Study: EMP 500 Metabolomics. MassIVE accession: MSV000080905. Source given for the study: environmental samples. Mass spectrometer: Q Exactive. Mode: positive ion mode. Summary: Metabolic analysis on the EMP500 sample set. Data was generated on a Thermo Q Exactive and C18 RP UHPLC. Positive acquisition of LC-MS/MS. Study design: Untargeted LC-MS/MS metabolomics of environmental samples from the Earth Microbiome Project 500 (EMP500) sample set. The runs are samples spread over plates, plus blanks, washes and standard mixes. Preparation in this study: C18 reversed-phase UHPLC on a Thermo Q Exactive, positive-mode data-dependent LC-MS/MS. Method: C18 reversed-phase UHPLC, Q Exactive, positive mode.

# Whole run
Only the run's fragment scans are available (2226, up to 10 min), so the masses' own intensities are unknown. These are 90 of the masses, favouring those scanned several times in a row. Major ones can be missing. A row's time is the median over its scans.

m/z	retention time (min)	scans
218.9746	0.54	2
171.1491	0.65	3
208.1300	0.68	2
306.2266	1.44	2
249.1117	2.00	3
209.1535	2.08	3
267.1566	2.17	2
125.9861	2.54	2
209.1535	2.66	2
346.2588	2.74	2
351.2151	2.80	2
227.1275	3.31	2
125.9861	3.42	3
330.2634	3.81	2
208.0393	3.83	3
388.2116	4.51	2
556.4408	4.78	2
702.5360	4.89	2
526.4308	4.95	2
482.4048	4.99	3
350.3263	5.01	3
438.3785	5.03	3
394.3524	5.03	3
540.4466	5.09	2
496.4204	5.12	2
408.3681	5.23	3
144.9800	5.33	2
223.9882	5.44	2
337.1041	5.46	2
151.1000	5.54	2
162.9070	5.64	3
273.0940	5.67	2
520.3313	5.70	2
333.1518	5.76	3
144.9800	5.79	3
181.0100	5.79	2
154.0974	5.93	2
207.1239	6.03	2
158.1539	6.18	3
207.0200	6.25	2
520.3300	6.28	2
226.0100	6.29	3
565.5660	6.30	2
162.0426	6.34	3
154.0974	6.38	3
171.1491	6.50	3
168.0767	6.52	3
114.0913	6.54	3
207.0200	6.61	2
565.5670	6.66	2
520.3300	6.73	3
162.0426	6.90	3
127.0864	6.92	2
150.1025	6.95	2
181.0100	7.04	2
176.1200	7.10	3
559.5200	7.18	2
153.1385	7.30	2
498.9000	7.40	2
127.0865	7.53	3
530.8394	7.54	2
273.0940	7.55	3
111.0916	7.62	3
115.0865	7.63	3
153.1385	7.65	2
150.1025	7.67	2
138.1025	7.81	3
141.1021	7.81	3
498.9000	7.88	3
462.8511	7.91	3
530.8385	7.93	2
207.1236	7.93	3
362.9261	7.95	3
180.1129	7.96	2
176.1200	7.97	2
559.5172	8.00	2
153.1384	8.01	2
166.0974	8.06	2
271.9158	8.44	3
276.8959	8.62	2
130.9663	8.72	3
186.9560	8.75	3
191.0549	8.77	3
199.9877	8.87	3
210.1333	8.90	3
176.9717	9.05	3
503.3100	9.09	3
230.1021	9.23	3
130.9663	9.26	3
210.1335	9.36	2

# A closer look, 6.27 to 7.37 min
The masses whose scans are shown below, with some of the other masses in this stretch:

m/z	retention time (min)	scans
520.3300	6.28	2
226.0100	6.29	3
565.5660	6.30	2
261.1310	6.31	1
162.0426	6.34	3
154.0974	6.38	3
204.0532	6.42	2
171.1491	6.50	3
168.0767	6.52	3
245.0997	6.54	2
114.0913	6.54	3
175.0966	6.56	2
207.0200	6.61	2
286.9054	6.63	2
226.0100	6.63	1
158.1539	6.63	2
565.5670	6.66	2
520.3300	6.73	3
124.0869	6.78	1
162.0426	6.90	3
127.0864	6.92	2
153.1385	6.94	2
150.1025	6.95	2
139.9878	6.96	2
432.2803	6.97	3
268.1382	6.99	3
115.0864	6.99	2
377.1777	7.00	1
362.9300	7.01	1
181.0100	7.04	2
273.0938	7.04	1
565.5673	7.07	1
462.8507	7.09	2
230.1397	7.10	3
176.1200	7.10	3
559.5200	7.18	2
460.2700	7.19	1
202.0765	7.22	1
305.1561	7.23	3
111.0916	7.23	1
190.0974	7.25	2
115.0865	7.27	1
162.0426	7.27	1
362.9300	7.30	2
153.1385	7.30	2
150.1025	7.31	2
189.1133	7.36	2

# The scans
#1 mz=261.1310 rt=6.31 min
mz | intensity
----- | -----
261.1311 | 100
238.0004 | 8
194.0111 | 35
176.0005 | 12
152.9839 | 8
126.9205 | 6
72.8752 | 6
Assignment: Ion formula C10H22NaO6+; adduct and structure open. Another ion of the same compound would help confirm this.

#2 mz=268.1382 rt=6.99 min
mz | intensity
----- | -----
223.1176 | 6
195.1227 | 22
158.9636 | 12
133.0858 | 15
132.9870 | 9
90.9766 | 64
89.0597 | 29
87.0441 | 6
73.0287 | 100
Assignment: C10H22NO7+; most likely C10H18O7 as [M+NH4]+. No structure assigned. Estimated probability 0.90. Likely class: Carboxylic acids and derivatives. This scan alone may not settle the call.
Peak assignments:
73.0287 C3H5O2+
87.0441 C4H7O2+
89.0597 C4H9O2+
195.1227 C8H19O5+ (C2H3NO2 lost)
223.1176 C9H19O6+ (CH3NO lost)
Structure candidates for C10H18O7 [M+NH4]+, most likely first:
2-[2-[2-(2-formyloxyethoxy)ethoxy]ethoxy]ethyl formate, O=COCCOCCOCCOCCOC=O: 40%
O=CC(=O)OCCOCCOCCOCCO (in silico): 5%
other: 55%

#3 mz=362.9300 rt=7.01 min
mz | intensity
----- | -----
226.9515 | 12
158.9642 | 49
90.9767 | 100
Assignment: Likely salt cluster ion. Estimated probability 0.97.

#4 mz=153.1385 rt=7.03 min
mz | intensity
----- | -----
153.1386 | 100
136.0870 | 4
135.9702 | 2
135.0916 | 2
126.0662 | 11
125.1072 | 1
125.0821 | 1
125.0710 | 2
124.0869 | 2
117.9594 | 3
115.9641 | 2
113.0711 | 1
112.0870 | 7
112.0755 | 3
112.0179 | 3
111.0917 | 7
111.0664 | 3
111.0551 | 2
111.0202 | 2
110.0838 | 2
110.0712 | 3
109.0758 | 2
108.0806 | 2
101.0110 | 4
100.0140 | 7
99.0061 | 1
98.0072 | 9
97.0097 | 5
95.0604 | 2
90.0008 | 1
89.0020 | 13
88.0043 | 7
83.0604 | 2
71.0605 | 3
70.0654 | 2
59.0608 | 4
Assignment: Ion formula probably C9H17N2+. This scan alone may not settle the call.

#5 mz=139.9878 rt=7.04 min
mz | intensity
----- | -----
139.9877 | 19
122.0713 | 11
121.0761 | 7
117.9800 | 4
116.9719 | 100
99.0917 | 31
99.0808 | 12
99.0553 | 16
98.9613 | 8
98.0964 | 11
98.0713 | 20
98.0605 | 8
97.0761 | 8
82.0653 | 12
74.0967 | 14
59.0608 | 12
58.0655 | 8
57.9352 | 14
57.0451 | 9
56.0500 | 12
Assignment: Likely nickel adduct ion: NiC4H6N2+. Estimated probability 0.60.

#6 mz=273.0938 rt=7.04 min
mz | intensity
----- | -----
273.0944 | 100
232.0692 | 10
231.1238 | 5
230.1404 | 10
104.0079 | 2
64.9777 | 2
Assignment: Ion formula probably C10H18NaO7+. Another ion of the same compound would help confirm this.

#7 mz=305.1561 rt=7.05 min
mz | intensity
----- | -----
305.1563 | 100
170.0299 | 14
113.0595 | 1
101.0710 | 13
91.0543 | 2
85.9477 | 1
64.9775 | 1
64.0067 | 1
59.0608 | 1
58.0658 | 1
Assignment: Ion formula probably C12H26NaO7+. Another ion of the same compound would help confirm this.

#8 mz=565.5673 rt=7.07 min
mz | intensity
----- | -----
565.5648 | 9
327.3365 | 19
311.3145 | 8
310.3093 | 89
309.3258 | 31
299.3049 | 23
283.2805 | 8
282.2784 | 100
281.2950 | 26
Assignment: Likely N-[2-(hexadecanoylamino)ethyl]octadecanamide, CCCCCCCCCCCCCCCCCC(=O)NCCNC(=O)CCCCCCCCCCCCCCC or a close isomer (C36H72N2O2, [M+H]+). Estimated probability 0.73. Likely class: Fatty Acyls.
Peak assignments:
281.2950 C18H37N2+
282.2784 C18H36NO+
299.3049 C18H39N2O+
309.3258 C20H41N2+
310.3093 C20H40NO+
327.3365 C20H43N2O+
565.5648 precursor

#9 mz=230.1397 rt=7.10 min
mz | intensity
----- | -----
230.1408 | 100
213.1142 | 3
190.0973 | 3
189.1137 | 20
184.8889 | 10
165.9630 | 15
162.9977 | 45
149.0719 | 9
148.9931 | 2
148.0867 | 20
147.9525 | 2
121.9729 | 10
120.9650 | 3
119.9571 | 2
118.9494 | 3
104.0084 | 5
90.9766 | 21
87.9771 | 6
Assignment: Ion formula probably C12H16N5+. This scan alone may not settle the call.

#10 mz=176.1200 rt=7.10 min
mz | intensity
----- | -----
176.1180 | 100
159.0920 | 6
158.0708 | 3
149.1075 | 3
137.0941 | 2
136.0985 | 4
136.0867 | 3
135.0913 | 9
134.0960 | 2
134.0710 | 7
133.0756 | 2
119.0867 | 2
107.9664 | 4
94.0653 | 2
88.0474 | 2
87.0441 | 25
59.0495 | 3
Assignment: Ion formula probably C10H14N3+.

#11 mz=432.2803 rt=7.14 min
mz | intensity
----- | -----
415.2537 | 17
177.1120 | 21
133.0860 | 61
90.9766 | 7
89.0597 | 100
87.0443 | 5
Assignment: Likely Nonaethylene glycol, OCCOCCOCCOCCOCCOCCOCCOCCOCCO (C18H38O10, [M+NH4]+). Estimated probability 0.88. Likely class: Organooxygen compounds.
Peak assignments:
87.0443 C4H7O2+
89.0597 C4H9O2+ (piece *CCOCCO)
177.1120 C8H17O4+ (piece *CCOCCOCCOCCO)
415.2537 C18H39O10+ (NH3 lost)
Structure candidates for C18H38O10 [M+NH4]+, most likely first:
Nonaethylene glycol, OCCOCCOCCOCCOCCOCCOCCOCCOCCO: 88%
other: 12%

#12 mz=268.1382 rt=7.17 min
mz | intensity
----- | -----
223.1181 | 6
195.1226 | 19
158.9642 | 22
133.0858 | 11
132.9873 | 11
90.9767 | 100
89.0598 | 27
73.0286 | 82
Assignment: C10H22NO7+; most likely C10H18O7 as [M+NH4]+. No structure assigned. This scan alone may not settle the call. Estimated probability 0.71.
Peak assignments:
73.0286 C3H5O2+
89.0598 C4H9O2+
195.1226 C8H19O5+ (C2H3NO2 lost)
223.1181 C9H19O6+ (CH3NO lost)
Structure candidates for C10H18O7 [M+NH4]+, most likely first:
2-[2-[2-(2-formyloxyethoxy)ethoxy]ethoxy]ethyl formate, O=COCCOCCOCCOCCOC=O: 32%
O=CC(=O)OCCOCCOCCOCCO (in silico): 4%
other: 64%

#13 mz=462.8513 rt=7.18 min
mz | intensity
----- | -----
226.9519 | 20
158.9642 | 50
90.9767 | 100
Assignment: Likely salt cluster ion: C4H8O10Cl2Na6K+. Estimated probability 0.87.

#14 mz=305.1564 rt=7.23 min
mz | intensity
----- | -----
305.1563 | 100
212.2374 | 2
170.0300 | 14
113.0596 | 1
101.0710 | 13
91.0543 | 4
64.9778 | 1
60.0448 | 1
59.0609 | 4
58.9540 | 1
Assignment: Ion formula C12H26NaO7+; adduct and structure open. Another ion of the same compound would help confirm this.

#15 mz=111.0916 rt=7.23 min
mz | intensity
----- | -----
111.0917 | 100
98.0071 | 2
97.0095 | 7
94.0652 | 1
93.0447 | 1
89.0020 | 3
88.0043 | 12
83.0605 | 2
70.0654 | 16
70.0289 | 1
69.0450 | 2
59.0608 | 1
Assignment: Ion formula C6H11N2+; adduct and structure open.

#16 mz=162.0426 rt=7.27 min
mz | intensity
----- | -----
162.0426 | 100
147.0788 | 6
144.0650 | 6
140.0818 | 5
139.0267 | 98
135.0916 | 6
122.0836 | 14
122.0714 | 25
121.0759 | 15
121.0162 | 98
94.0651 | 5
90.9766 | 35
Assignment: No annotation.

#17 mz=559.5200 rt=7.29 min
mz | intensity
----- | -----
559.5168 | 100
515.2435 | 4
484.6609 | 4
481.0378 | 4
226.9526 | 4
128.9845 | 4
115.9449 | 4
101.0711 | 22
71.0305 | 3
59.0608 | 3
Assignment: Ion formula probably C34H68N2NaO2+. Another ion of the same compound would help confirm this.

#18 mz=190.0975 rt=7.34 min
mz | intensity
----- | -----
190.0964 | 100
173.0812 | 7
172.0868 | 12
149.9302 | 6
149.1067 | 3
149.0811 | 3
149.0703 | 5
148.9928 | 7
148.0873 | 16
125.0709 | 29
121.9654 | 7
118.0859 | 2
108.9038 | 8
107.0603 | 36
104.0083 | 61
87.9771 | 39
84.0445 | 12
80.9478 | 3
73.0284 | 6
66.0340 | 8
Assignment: Ion formula probably C10H12N3O+.

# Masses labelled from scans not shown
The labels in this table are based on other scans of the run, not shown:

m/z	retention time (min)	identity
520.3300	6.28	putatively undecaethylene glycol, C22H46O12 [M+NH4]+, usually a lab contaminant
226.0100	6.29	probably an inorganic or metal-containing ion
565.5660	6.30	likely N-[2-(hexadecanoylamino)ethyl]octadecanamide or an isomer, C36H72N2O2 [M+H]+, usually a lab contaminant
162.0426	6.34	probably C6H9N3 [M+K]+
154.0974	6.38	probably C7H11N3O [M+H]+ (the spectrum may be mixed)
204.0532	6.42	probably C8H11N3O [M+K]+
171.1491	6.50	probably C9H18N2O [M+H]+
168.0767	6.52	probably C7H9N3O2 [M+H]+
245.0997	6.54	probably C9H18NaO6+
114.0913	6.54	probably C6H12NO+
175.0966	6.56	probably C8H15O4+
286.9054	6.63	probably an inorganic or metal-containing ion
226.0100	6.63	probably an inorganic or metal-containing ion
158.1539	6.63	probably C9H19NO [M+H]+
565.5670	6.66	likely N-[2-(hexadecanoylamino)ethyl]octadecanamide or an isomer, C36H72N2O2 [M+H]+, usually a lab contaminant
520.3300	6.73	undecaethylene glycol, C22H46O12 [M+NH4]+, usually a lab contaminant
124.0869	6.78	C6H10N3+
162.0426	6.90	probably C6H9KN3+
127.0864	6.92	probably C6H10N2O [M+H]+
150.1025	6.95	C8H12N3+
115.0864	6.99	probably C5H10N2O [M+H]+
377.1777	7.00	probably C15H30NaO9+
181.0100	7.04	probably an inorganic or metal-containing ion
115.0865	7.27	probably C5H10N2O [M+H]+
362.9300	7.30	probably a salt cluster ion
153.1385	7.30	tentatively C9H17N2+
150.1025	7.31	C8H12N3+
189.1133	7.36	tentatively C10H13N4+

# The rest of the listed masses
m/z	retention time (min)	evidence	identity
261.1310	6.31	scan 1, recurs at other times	probably C10H22NaO6+ (perhaps background, or a peak's tail)
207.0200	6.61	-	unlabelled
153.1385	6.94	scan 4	tentatively C9H17N2+
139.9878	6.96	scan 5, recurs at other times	probably a nickel adduct ion (perhaps background, or a peak's tail)
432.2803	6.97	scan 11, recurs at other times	likely Nonaethylene glycol, C18H38O10 [M+NH4]+, usually a lab contaminant (perhaps background, or a peak's tail)
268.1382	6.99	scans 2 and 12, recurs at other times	probably C10H18O7 [M+NH4]+ (perhaps background, or a peak's tail)
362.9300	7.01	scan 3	probably a salt cluster ion
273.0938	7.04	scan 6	tentatively C10H18NaO7+
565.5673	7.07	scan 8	likely N-[2-(hexadecanoylamino)ethyl]octadecanamide or an isomer, C36H72N2O2 [M+H]+, usually a lab contaminant
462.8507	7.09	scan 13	probably a salt cluster ion
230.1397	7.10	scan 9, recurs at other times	tentatively C12H16N5+ (perhaps background, or a peak's tail)
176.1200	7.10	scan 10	tentatively C10H14N3+
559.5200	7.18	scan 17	tentatively C34H68N2NaO2+
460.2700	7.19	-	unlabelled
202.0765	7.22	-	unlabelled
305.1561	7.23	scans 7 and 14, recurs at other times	tentatively C12H26NaO7+ (perhaps background, or a peak's tail)
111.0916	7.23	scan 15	probably C6H11N2+
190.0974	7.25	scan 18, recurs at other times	tentatively C10H12N3O+ (perhaps background, or a peak's tail)
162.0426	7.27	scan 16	unlabelled